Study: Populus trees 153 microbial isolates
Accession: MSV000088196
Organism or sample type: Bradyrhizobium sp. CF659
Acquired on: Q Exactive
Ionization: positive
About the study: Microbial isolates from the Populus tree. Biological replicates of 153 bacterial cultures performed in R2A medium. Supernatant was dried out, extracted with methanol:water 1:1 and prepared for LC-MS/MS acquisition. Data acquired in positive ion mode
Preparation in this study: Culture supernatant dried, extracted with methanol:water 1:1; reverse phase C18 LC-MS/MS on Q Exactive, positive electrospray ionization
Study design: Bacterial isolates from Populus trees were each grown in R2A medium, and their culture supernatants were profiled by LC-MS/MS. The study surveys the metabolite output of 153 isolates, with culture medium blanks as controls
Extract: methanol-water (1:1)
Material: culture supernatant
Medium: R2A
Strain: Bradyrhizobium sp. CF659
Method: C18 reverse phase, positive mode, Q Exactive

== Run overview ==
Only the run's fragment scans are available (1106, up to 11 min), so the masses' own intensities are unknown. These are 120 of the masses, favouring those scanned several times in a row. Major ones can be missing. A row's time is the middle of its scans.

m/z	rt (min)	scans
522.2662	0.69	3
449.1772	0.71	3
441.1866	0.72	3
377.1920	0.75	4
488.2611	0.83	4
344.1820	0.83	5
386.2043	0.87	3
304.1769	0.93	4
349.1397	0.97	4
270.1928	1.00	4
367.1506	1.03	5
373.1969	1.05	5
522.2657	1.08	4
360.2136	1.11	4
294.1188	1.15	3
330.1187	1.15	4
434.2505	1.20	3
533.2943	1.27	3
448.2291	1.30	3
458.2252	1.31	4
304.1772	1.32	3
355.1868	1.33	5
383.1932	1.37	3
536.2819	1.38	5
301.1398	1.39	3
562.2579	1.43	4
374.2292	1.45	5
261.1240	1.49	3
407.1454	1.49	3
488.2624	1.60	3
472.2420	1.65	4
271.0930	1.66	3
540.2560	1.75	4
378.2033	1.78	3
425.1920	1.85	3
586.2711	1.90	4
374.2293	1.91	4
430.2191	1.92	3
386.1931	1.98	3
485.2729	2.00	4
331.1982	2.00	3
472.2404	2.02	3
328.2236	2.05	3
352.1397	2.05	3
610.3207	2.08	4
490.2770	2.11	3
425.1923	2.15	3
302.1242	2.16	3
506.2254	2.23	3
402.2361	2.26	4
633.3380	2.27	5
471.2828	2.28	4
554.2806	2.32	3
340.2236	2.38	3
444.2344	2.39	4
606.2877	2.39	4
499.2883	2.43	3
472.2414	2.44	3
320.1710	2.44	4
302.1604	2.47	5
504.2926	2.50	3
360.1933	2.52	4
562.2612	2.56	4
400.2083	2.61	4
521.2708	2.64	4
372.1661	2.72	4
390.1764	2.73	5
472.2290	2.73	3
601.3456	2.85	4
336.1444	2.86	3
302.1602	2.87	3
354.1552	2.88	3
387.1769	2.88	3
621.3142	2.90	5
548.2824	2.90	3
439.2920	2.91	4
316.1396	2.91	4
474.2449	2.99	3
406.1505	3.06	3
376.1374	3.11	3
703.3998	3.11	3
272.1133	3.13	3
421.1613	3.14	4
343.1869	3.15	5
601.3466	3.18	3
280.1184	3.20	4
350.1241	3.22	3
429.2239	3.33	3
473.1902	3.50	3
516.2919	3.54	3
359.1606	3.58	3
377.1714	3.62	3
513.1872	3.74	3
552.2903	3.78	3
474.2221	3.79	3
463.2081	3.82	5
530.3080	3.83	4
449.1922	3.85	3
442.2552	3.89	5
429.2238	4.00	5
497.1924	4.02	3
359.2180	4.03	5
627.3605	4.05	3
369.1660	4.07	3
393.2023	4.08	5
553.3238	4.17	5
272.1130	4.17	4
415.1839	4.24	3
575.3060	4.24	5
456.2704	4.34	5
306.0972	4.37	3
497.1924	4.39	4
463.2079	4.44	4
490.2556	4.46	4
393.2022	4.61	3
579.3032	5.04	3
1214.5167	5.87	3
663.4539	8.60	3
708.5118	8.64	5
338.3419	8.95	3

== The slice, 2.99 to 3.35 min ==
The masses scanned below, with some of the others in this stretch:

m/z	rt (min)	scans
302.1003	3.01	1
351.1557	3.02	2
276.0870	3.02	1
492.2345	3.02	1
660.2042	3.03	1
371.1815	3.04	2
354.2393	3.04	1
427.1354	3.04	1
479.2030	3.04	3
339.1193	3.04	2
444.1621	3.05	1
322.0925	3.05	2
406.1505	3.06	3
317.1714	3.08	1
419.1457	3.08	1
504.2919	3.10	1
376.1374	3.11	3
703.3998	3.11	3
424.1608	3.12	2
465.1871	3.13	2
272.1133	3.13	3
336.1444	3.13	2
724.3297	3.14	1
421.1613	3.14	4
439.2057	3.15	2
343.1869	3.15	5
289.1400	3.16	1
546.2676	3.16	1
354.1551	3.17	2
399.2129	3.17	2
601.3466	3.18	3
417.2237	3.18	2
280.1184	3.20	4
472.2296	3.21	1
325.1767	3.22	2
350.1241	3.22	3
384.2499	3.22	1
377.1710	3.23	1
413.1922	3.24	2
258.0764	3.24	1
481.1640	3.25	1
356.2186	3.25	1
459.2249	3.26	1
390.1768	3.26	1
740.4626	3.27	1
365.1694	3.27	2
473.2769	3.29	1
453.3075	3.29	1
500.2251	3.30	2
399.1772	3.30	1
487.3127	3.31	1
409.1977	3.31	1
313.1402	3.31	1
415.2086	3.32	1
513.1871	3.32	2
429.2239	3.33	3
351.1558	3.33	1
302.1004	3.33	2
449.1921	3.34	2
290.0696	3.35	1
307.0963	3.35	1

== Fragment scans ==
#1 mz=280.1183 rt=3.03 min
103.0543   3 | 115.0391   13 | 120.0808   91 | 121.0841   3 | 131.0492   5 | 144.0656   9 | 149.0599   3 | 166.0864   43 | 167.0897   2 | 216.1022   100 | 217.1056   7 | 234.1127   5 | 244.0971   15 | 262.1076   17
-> Likely formula C14H17NO5 ([M+H]+, ion C14H18NO5+). Class: Carboxylic acids and derivatives.
Chance of each structure for C14H17NO5 [M+H]+: 5-[[(1S)-1-carboxy-2-phenylethyl]amino]-5-oxopentanoic acid, O=C(O)CCCC(=O)NC(Cc1ccccc1)C(=O)O, p=0.14; CC(CC(=O)NC(Cc1ccccc1)C(=O)O)C(=O)O (in silico), p=0.04; CC(CC(=O)O)C(=O)NC(Cc1ccccc1)C(=O)O (in silico), p=0.04; none of these, p=0.78
Peak formulas, by exact mass: m/z 262.1076 C14H16NO4+; m/z 244.0971 C14H14NO3+; m/z 234.1127 C13H16NO3+; m/z 216.1022 C13H14NO2+; m/z 166.0864 C9H12NO2+; m/z 144.0656 C6H10NO3+; m/z 131.0492 C9H7O+; m/z 120.0808 C8H10N+; m/z 115.0391 C5H7O3+

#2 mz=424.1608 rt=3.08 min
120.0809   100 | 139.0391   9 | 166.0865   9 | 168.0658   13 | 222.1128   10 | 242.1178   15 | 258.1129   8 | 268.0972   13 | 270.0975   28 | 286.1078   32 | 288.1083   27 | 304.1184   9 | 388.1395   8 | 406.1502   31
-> Ion formula C20H26NO9+; adduct and structure open. Class: Carboxylic acids and derivatives.
Peak formulas, by exact mass: m/z 406.1502 C20H24NO8+; m/z 388.1395 C20H22NO7+; m/z 304.1184 C16H18NO5+; m/z 288.1083 C12H18NO7+; m/z 286.1078 C16H16NO4+; m/z 270.0975 C12H16NO6+; m/z 258.1129 C15H16NO3+; m/z 242.1178 C15H16NO2+; m/z 222.1128 C12H16NO3+; m/z 168.0658 C8H10NO3+; m/z 166.0865 C9H12NO2+; m/z 139.0391 C7H7O3+; m/z 120.0809 C8H10N+

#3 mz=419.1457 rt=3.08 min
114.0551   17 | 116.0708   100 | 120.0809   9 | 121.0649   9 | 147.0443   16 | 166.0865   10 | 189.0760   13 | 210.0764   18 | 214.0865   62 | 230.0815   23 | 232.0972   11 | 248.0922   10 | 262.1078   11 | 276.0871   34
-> Candidate ion formulas, none certain: C20H23N2O8+, score 0.82. If right, neutral C20H22N2O8, [M+H]+. Assuming C20H23N2O8+: peaks explained: 276.0871 C14H14NO5+, 262.1078 C14H16NO4+, 248.0922 C13H14NO4+, 232.0972 C13H14NO3+, 230.0815 C13H12NO3+, 214.0865 C13H12NO2+, 210.0764 C10H12NO4+, 189.0760 C8H13O5+, 166.0865 C9H12NO2+, 147.0443 C9H7O2+, 121.0649 C8H9O+, 120.0809 C8H10N+, 116.0708 C5H10NO2+, 114.0551 C5H8NO2+.

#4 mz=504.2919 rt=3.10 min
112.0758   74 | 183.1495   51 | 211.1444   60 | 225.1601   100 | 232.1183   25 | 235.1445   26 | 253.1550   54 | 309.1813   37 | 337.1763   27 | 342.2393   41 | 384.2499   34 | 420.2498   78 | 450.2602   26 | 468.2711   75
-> Likely formula C23H41N3O9 ([M+H]+, ion C23H42N3O9+).
Peak formulas, by exact mass: m/z 468.2711 C23H38N3O7+; m/z 450.2602 C23H36N3O6+; m/z 420.2498 C22H34N3O5+; m/z 384.2499 C19H34N3O5+; m/z 342.2393 C17H32N3O4+; m/z 309.1813 C16H25N2O4+; m/z 253.1550 C13H21N2O3+; m/z 235.1445 C13H19N2O2+; m/z 232.1183 C10H18NO5+; m/z 225.1601 C12H21N2O2+; m/z 211.1444 C11H19N2O2+; m/z 183.1495 C10H19N2O+; m/z 112.0758 C6H10NO+

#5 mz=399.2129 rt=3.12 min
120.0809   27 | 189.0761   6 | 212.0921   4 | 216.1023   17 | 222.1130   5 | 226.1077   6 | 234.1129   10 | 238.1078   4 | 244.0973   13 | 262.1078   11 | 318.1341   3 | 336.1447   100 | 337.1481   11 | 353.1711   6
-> Tentative composition C19H31N2O7+.
Peak formulas, by exact mass: m/z 353.1711 C17H25N2O6+; m/z 336.1447 C17H22NO6+; m/z 238.1078 C12H16NO4+; m/z 234.1129 C13H16NO3+; m/z 226.1077 C11H16NO4+; m/z 222.1130 C12H16NO3+; m/z 216.1023 C13H14NO2+; m/z 189.0761 C8H13O5+; m/z 120.0809 C8H10N+

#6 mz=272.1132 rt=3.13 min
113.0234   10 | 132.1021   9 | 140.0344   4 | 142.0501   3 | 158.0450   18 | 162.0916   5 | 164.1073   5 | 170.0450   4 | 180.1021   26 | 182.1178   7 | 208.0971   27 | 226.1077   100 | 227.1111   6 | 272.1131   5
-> Ion formula C12H18NO6+; adduct and structure open. Class: Carboxylic acids and derivatives.
Peak formulas, by exact mass: m/z 272.1131 C12H18NO6+ (precursor); m/z 226.1077 C11H16NO4+; m/z 208.0971 C11H14NO3+; m/z 182.1178 C10H16NO2+; m/z 180.1021 C10H14NO2+; m/z 164.1073 C10H14NO+; m/z 162.0916 C10H12NO+; m/z 158.0450 C6H8NO4+; m/z 132.1021 C6H14NO2+; m/z 113.0234 C5H5O3+

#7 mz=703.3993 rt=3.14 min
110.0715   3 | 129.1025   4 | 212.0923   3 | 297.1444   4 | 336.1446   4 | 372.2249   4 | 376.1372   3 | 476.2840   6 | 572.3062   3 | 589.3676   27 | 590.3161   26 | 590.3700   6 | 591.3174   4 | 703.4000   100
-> Fragments with one fitting formula: 110.0715 C5H8N3+.

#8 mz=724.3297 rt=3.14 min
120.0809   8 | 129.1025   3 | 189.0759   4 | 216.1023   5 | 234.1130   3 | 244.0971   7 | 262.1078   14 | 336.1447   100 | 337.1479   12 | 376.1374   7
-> Likely formula C17H23NO7 ([2M+NH4]+, ion C34H50N3O14+). Another ion of the same compound would help confirm this.
Peak formulas, by exact mass: m/z 336.1447 C17H22NO6+; m/z 262.1078 C14H16NO4+; m/z 244.0971 C14H14NO3+; m/z 216.1023 C13H14NO2+; m/z 120.0809 C8H10N+

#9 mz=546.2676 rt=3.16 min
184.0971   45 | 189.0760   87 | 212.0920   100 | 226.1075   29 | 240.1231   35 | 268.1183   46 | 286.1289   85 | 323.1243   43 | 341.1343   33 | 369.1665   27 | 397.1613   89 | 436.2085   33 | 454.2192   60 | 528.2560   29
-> Losses from the precursor: H2O to 528.2560. Candidate ion formulas, none certain: C24H40N3O11+, score 0.10.

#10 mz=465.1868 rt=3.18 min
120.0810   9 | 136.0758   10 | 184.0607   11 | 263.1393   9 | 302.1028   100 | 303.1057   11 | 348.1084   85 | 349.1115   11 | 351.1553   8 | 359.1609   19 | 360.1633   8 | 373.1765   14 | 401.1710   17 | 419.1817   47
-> Likely formula C22H28N2O9 ([M+H]+, ion C22H29N2O9+).
Peak formulas, by exact mass: m/z 419.1817 C21H27N2O7+; m/z 401.1710 C21H25N2O6+; m/z 373.1765 C20H25N2O5+; m/z 359.1609 C19H23N2O5+; m/z 351.1553 C17H23N2O6+; m/z 348.1084 C17H18NO7+; m/z 302.1028 C16H16NO5+; m/z 263.1393 C14H19N2O3+; m/z 184.0607 C8H10NO4+; m/z 136.0758 C8H10NO+; m/z 120.0810 C8H10N+

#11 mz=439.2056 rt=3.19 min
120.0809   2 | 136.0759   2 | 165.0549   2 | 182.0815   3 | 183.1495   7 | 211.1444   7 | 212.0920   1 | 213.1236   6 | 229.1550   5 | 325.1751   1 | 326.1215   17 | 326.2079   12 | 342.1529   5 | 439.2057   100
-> Fragments with one fitting formula: 136.0759 C8H10NO+, 120.0809 C8H10N+.

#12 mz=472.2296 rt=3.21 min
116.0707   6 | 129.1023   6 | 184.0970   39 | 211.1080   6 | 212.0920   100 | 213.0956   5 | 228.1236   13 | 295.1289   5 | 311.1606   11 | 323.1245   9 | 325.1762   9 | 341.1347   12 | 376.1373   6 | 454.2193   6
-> Likely formula C21H33N3O9 ([M+H]+, ion C21H34N3O9+). This scan alone may not settle the call.
Peak formulas, by exact mass: m/z 454.2193 C21H32N3O8+; m/z 341.1347 C15H21N2O7+; m/z 325.1762 C16H25N2O5+; m/z 323.1245 C15H19N2O6+; m/z 311.1606 C15H23N2O5+; m/z 295.1289 C14H19N2O5+; m/z 228.1236 C11H18NO4+; m/z 212.0920 C10H14NO4+; m/z 211.1080 C10H15N2O3+; m/z 184.0970 C9H14NO3+; m/z 116.0707 C5H10NO2+

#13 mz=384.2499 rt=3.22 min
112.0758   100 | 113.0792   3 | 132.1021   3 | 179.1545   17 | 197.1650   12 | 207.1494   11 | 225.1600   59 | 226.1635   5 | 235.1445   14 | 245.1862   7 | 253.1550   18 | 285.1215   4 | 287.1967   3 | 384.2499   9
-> Likely formula C19H33N3O5 ([M+H]+, ion C19H34N3O5+). Class: Carboxylic acids and derivatives.
Peak formulas, by exact mass: m/z 384.2499 C19H34N3O5+ (precursor); m/z 253.1550 C13H21N2O3+; m/z 245.1862 C12H25N2O3+; m/z 235.1445 C13H19N2O2+; m/z 225.1600 C12H21N2O2+; m/z 207.1494 C12H19N2O+; m/z 197.1650 C11H21N2O+; m/z 179.1545 C11H19N2+; m/z 112.0758 C6H10NO+

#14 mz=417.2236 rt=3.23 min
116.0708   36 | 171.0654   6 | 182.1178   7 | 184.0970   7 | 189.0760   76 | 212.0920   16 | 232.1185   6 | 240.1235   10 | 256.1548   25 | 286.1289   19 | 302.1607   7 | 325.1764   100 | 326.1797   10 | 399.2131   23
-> Likely formula C19H32N2O8 ([M+H]+, ion C19H33N2O8+). Class: Carboxylic acids and derivatives.
Peak formulas, by exact mass: m/z 399.2131 C19H31N2O7+; m/z 325.1764 C16H25N2O5+; m/z 302.1607 C14H24NO6+; m/z 286.1289 C13H20NO6+; m/z 256.1548 C13H22NO4+; m/z 240.1235 C12H18NO4+; m/z 232.1185 C10H18NO5+; m/z 212.0920 C10H14NO4+; m/z 189.0760 C8H13O5+; m/z 184.0970 C9H14NO3+; m/z 182.1178 C10H16NO2+; m/z 171.0654 C8H11O4+; m/z 116.0708 C5H10NO2+

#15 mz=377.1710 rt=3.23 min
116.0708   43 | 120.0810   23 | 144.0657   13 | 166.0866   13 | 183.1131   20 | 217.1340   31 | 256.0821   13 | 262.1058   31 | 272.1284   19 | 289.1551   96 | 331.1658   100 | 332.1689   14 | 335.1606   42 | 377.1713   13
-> Likely formula C19H24N2O6 ([M+H]+, ion C19H25N2O6+). Class: Carboxylic acids and derivatives.
Peak formulas, by exact mass: m/z 377.1713 C19H25N2O6+ (precursor); m/z 335.1606 C17H23N2O5+; m/z 331.1658 C18H23N2O4+; m/z 289.1551 C16H21N2O3+; m/z 272.1284 C16H18NO3+; m/z 256.0821 C11H14NO6+; m/z 217.1340 C13H17N2O+; m/z 183.1131 C9H15N2O2+; m/z 166.0866 C9H12NO2+; m/z 144.0657 C6H10NO3+; m/z 120.0810 C8H10N+; m/z 116.0708 C5H10NO2+

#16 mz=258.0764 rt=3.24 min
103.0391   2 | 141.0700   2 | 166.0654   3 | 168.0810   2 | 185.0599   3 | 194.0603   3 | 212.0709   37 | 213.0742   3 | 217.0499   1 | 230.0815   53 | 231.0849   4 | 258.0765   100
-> Likely formula C14H11NO4 ([M+H]+, ion C14H12NO4+).
Peak formulas, by exact mass: m/z 258.0765 C14H12NO4+ (precursor); m/z 230.0815 C13H12NO3+; m/z 212.0709 C13H10NO2+; m/z 194.0603 C13H8NO+; m/z 185.0599 C12H9O2+; m/z 168.0810 C12H10N+; m/z 166.0654 C12H8N+; m/z 141.0700 C11H9+

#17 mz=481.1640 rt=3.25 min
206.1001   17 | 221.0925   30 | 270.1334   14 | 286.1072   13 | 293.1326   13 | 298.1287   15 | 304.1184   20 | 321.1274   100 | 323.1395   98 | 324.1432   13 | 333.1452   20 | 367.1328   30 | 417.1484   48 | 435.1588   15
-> Likely formula C22H28N2O8S ([M+H]+, ion C22H29N2O8S+). This scan alone may not settle the call.
Peak formulas, by exact mass: m/z 435.1588 C21H27N2O6S+; m/z 417.1484 C21H25N2O5S+; m/z 367.1328 C17H23N2O5S+; m/z 333.1452 C17H21N2O5+; m/z 323.1395 C19H19N2O3+; m/z 321.1274 C16H21N2O3S+; m/z 304.1184 C16H18NO5+; m/z 298.1287 C14H20NO6+; m/z 293.1326 C15H21N2O2S+; m/z 286.1072 C16H16NO4+; m/z 270.1334 C13H20NO5+; m/z 221.0925 C11H13N2O3+; m/z 206.1001 C12H16NS+

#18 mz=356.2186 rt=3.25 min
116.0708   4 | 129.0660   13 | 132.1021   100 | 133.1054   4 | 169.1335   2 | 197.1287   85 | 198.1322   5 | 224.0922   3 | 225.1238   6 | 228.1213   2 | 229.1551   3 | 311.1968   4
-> Likely formula C17H29N3O5 ([M+H]+, ion C17H30N3O5+).
Peak formulas, by exact mass: m/z 311.1968 C16H27N2O4+; m/z 225.1238 C11H17N2O3+; m/z 197.1287 C10H17N2O2+; m/z 132.1021 C6H14NO2+; m/z 129.0660 C5H9N2O2+; m/z 116.0708 C5H10NO2+

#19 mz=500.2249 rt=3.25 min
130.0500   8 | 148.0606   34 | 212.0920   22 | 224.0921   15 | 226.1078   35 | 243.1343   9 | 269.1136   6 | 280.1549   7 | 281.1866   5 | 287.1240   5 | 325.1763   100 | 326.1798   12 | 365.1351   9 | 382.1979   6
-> Fragments with one fitting formula: 148.0606 C5H10NO4+, 130.0500 C5H8NO3+. Candidate ion formulas, none certain: C22H34N3O10+, score 0.10.

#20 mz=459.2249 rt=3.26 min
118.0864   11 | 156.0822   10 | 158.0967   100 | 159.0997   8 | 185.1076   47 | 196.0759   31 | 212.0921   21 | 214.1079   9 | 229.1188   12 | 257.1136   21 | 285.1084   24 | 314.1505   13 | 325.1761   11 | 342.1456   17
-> Likely formula C23H30N4O6 ([M+H]+, ion C23H31N4O6+). Class: Carboxylic acids and derivatives.
Peak formulas, by exact mass: m/z 342.1456 C18H20N3O4+; m/z 325.1761 C16H25N2O5+; m/z 314.1505 C17H20N3O3+; m/z 285.1084 C12H17N2O6+; m/z 257.1136 C11H17N2O5+; m/z 229.1188 C10H17N2O4+; m/z 214.1079 C10H16NO4+; m/z 212.0921 C10H14NO4+; m/z 196.0759 C13H10NO+; m/z 185.1076 C12H13N2+; m/z 158.0967 C11H12N+; m/z 118.0864 C5H12NO2+

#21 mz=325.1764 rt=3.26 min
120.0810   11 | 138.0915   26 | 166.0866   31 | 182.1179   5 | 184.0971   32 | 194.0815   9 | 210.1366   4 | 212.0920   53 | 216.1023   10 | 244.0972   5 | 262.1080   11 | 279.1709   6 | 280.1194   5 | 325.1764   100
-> Tentative composition C16H25N2O5+.
Peak formulas, by exact mass: m/z 325.1764 C16H25N2O5+ (precursor); m/z 279.1709 C15H23N2O3+; m/z 262.1080 C14H16NO4+; m/z 244.0972 C14H14NO3+; m/z 216.1023 C13H14NO2+; m/z 212.0920 C10H14NO4+; m/z 194.0815 C10H12NO3+; m/z 184.0971 C9H14NO3+; m/z 182.1179 C10H16NO2+; m/z 166.0866 C9H12NO2+; m/z 138.0915 C8H12NO+; m/z 120.0810 C8H10N+

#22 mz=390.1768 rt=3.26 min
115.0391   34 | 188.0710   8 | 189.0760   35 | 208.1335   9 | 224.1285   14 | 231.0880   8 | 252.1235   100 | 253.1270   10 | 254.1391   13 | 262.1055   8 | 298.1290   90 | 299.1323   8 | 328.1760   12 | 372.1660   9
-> Candidate ion formulas, none certain: C17H28NO9+, score 0.86. Assuming C17H28NO9+: assigned ions: 372.1660 C17H26NO8+, 328.1760 C16H26NO6+, 298.1290 C14H20NO6+, 254.1391 C13H20NO4+, 252.1235 C13H18NO4+, 224.1285 C12H18NO3+, 208.1335 C12H18NO2+, 189.0760 C8H13O5+, 188.0710 C11H10NO2+, 115.0391 C5H7O3+.

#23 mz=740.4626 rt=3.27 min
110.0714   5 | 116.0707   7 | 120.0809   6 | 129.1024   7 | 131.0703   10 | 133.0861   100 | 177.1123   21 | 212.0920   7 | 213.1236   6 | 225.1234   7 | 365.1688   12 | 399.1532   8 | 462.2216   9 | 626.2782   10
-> [M+NH4]+ of C32H66O17; best candidate, uncertain: HO-PEG16-OH, OCCOCCOCCOCCOCCOCCOCCOCCOCCOCCOCCOCCOCCOCCOCCOCCO.
Chance of each structure for C32H66O17 [M+NH4]+: HO-PEG16-OH, OCCOCCOCCOCCOCCOCCOCCOCCOCCOCCOCCOCCOCCOCCOCCOCCO, p=0.63; none of these, p=0.37
Peak formulas, by exact mass: m/z 212.0920 C10H14NO4+; m/z 177.1123 C8H17O4+; m/z 133.0861 C6H13O3+; m/z 131.0703 C6H11O3+

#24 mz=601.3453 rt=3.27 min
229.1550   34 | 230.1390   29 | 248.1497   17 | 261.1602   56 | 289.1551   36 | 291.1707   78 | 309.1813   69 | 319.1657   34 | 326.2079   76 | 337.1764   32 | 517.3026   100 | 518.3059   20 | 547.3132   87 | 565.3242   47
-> Likely formula C28H48N4O10 ([M+H]+, ion C28H49N4O10+).
Peak formulas, by exact mass: m/z 565.3242 C28H45N4O8+; m/z 547.3132 C28H43N4O7+; m/z 337.1764 C17H25N2O5+; m/z 326.2079 C16H28N3O4+; m/z 319.1657 C17H23N2O4+; m/z 309.1813 C16H25N2O4+; m/z 291.1707 C16H23N2O3+; m/z 289.1551 C16H21N2O3+; m/z 261.1602 C15H21N2O2+; m/z 248.1497 C11H22NO5+; m/z 230.1390 C11H20NO4+; m/z 229.1550 C11H21N2O3+

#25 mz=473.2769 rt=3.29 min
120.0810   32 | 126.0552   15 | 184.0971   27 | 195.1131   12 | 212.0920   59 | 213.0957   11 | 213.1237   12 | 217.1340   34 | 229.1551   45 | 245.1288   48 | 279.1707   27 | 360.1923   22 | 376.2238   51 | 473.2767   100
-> Likely formula C25H36N4O5 ([M+H]+, ion C25H37N4O5+). Class: Polypeptides.
Chance of each structure for C25H36N4O5 [M+H]+: CCC(C)C(NC(=O)C(Cc1ccccc1)NC(=O)C1CCCN1C(=O)C1CCCN1)C(=O)O (in silico), p=0.06; CC(C)CC(NC(=O)C(Cc1ccccc1)NC(=O)C1CCCN1C(=O)C1CCCN1)C(=O)O (in silico), p=0.05; none of these, p=0.89
Peak formulas, by exact mass: m/z 473.2767 C25H37N4O5+ (precursor); m/z 376.2238 C20H30N3O4+; m/z 360.1923 C19H26N3O4+; m/z 279.1707 C15H23N2O3+; m/z 245.1288 C14H17N2O2+; m/z 229.1551 C11H21N2O3+; m/z 217.1340 C13H17N2O+; m/z 213.1237 C10H17N2O3+; m/z 212.0920 C10H14NO4+; m/z 195.1131 C10H15N2O2+; m/z 184.0971 C9H14NO3+; m/z 126.0552 C6H8NO2+; m/z 120.0810 C8H10N+

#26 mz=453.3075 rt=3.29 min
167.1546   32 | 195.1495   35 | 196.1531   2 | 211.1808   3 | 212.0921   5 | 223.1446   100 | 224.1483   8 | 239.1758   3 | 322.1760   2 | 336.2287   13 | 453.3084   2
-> Likely formula C23H40N4O5 ([M+H]+, ion C23H41N4O5+).
Peak formulas, by exact mass: m/z 453.3084 C23H41N4O5+ (precursor); m/z 336.2287 C18H30N3O3+; m/z 223.1446 C12H19N2O2+; m/z 212.0921 C10H14NO4+; m/z 195.1495 C11H19N2O+; m/z 167.1546 C10H19N2+

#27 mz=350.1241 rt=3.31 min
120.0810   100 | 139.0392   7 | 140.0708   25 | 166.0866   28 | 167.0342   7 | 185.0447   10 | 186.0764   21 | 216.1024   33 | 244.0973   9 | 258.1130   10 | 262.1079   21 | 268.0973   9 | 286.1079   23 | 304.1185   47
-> Likely formula C17H19NO7 ([M+H]+, ion C17H20NO7+). Class: Carboxylic acids and derivatives.
Peak formulas, by exact mass: m/z 304.1185 C16H18NO5+; m/z 286.1079 C16H16NO4+; m/z 268.0973 C16H14NO3+; m/z 262.1079 C14H16NO4+; m/z 258.1130 C15H16NO3+; m/z 244.0973 C14H14NO3+; m/z 216.1024 C13H14NO2+; m/z 186.0764 C8H12NO4+; m/z 185.0447 C8H9O5+; m/z 167.0342 C8H7O4+; m/z 166.0866 C9H12NO2+; m/z 140.0708 C7H10NO2+; m/z 139.0392 C7H7O3+; m/z 120.0810 C8H10N+

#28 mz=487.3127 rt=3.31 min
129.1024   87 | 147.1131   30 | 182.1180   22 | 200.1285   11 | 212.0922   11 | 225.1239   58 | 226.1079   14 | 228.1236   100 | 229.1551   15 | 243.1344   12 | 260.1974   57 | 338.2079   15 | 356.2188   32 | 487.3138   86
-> Likely formula C23H42N4O7 ([M+H]+, ion C23H43N4O7+).
Peak formulas, by exact mass: m/z 487.3138 C23H43N4O7+ (precursor); m/z 356.2188 C17H30N3O5+; m/z 338.2079 C17H28N3O4+; m/z 260.1974 C12H26N3O3+; m/z 243.1344 C11H19N2O4+; m/z 229.1551 C11H21N2O3+; m/z 228.1236 C11H18NO4+; m/z 226.1079 C11H16NO4+; m/z 225.1239 C11H17N2O3+; m/z 212.0922 C10H14NO4+; m/z 200.1285 C10H18NO3+; m/z 182.1180 C10H16NO2+; m/z 147.1131 C6H15N2O2+

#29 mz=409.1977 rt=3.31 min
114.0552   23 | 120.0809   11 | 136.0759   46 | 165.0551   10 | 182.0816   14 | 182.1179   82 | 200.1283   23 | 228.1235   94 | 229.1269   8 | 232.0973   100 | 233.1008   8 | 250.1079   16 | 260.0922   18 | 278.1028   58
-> Likely formula C20H28N2O7 ([M+H]+, ion C20H29N2O7+). Class: Carboxylic acids and derivatives.
Peak formulas, by exact mass: m/z 278.1028 C14H16NO5+; m/z 260.0922 C14H14NO4+; m/z 250.1079 C13H16NO4+; m/z 232.0973 C13H14NO3+; m/z 228.1235 C11H18NO4+; m/z 200.1283 C10H18NO3+; m/z 182.1179 C10H16NO2+; m/z 182.0816 C9H12NO3+; m/z 165.0551 C9H9O3+; m/z 136.0759 C8H10NO+; m/z 120.0809 C8H10N+; m/z 114.0552 C5H8NO2+

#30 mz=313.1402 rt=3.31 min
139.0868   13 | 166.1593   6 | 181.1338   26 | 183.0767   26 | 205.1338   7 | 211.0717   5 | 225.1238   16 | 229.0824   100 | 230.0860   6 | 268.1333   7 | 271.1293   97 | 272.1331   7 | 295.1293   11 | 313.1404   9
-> Best formula C14H20N2O6 as [M+H]+; not identified further.
Peak formulas, by exact mass: m/z 313.1404 C14H21N2O6+ (precursor); m/z 295.1293 C14H19N2O5+; m/z 271.1293 C12H19N2O5+; m/z 229.0824 C9H13N2O5+; m/z 225.1238 C11H17N2O3+; m/z 211.0717 C9H11N2O4+; m/z 205.1338 C12H17N2O+; m/z 183.0767 C8H11N2O3+; m/z 181.1338 C10H17N2O+; m/z 166.1593 C11H20N+; m/z 139.0868 C7H11N2O+

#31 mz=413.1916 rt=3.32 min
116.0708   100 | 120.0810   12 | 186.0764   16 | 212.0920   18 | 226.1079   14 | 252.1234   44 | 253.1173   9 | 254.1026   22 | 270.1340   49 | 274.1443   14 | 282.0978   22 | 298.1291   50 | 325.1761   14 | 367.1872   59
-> Likely formula C19H28N2O8 ([M+H]+, ion C19H29N2O8+). Class: Carboxylic acids and derivatives.
Peak formulas, by exact mass: m/z 367.1872 C18H27N2O6+; m/z 325.1761 C16H25N2O5+; m/z 298.1291 C14H20NO6+; m/z 282.0978 C13H16NO6+; m/z 274.1443 C16H20NO3+; m/z 270.1340 C13H20NO5+; m/z 254.1026 C12H16NO5+; m/z 252.1234 C13H18NO4+; m/z 226.1079 C11H16NO4+; m/z 212.0920 C10H14NO4+; m/z 186.0764 C8H12NO4+; m/z 120.0810 C8H10N+; m/z 116.0708 C5H10NO2+

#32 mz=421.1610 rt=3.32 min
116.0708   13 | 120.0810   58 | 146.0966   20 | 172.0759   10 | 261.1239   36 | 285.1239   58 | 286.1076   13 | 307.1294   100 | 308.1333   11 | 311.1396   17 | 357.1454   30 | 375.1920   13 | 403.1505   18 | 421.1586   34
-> Likely formula C20H24N2O8 ([M+H]+, ion C20H25N2O8+). Class: Carboxylic acids and derivatives.
Peak formulas, by exact mass: m/z 421.1586 C20H25N2O8+ (precursor); m/z 403.1505 C20H23N2O7+; m/z 357.1454 C19H21N2O5+; m/z 311.1396 C18H19N2O3+; m/z 307.1294 C15H19N2O5+; m/z 286.1076 C16H16NO4+; m/z 285.1239 C16H17N2O3+; m/z 261.1239 C14H17N2O3+; m/z 172.0759 C11H10NO+; m/z 146.0966 C10H12N+; m/z 120.0810 C8H10N+; m/z 116.0708 C5H10NO2+

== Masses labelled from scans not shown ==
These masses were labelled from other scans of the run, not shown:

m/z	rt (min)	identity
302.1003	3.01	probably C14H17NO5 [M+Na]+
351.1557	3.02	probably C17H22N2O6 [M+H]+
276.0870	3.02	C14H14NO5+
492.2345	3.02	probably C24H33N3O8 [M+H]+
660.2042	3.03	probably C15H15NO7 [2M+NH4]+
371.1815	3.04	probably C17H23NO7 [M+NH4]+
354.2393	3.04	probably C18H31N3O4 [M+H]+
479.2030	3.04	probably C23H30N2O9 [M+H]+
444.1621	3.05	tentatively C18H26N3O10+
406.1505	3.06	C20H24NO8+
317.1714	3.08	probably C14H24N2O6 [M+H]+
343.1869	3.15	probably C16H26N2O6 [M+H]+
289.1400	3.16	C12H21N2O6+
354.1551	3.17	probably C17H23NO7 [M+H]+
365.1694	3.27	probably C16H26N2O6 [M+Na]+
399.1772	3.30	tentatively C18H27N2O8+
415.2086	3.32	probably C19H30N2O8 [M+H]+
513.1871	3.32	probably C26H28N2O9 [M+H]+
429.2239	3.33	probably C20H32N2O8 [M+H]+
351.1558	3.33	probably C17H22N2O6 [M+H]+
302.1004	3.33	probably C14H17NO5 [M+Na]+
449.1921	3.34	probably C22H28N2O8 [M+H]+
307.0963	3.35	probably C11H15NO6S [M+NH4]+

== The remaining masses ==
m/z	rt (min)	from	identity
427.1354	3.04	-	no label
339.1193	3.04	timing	probably [M+NH4]+ of the molecule that gives 660.2042 (C15H15NO7)
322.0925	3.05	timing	probably [M+H]+ of the molecule that gives 660.2042 (C15H15NO7)
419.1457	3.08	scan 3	no label
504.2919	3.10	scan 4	probably C23H41N3O9 [M+H]+
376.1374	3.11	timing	probably [M+Na]+ of the molecule that gives 354.1551 (C17H23NO7)
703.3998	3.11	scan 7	no label
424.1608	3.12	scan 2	C20H26NO9+
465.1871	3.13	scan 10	probably C22H28N2O9 [M+H]+
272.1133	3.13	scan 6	C12H18NO6+
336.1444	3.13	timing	probably [M+H-H2O]+ of the molecule that gives 354.1551 (C17H23NO7)
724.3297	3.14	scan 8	probably C17H23NO7 [2M+NH4]+
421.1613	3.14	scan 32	probably C20H24N2O8 [M+H]+
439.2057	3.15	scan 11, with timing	probably [M+Na]+ of the molecule that gives 417.2237 (C19H32N2O8)
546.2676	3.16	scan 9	no label
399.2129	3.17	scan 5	tentatively C19H31N2O7+
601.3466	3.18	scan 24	probably C28H48N4O10 [M+H]+
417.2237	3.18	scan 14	probably C19H32N2O8 [M+H]+
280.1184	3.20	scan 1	probably C14H17NO5 [M+H]+
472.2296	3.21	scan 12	probably C21H33N3O9 [M+H]+
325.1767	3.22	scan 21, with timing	probably [M+H-H2O]+ of the molecule that gives 343.1869 (C16H26N2O6)
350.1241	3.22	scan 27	probably C17H19NO7 [M+H]+
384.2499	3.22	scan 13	probably C19H33N3O5 [M+H]+
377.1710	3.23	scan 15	probably C19H24N2O6 [M+H]+
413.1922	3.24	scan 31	probably C19H28N2O8 [M+H]+
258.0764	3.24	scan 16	probably C14H11NO4 [M+H]+
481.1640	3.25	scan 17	probably C22H28N2O8S [M+H]+
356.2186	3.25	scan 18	probably C17H29N3O5 [M+H]+
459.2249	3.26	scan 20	probably C23H30N4O6 [M+H]+
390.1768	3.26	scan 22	no label
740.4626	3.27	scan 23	tentatively HO-PEG16-OH, C32H66O17 [M+NH4]+, usually a lab contaminant
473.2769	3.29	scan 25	probably C25H36N4O5 [M+H]+
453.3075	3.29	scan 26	probably C23H40N4O5 [M+H]+
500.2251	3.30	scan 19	no label
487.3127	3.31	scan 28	probably C23H42N4O7 [M+H]+
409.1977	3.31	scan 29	probably C20H28N2O7 [M+H]+
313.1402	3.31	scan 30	probably C14H20N2O6 [M+H]+
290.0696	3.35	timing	probably [M+H]+ of the molecule that gives 307.0963 (C11H15NO6S)

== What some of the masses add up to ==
- At 3.03 min, 3 masses probably come from one molecule, C15H15NO7: 660.2042 [2M+NH4]+, 322.0925 [M+H]+ and 339.1193 [M+NH4]+.
- At 3.15 min, 2 masses probably come from one molecule, C16H26N2O6: 343.1869 [M+H]+ and 325.1767 [M+H-H2O]+.
- At 3.17 min, 3 masses probably come from one molecule, C17H23NO7: 354.1551 [M+H]+, 376.1374 [M+Na]+ and 336.1444 [M+H-H2O]+.
- At 3.18 min, 2 masses probably come from one molecule, C19H32N2O8: 417.2237 [M+H]+ and 439.2057 [M+Na]+.
- At 3.35 min, 2 masses probably come from one molecule, C11H15NO6S: 307.0963 [M+NH4]+ and 290.0696 [M+H]+.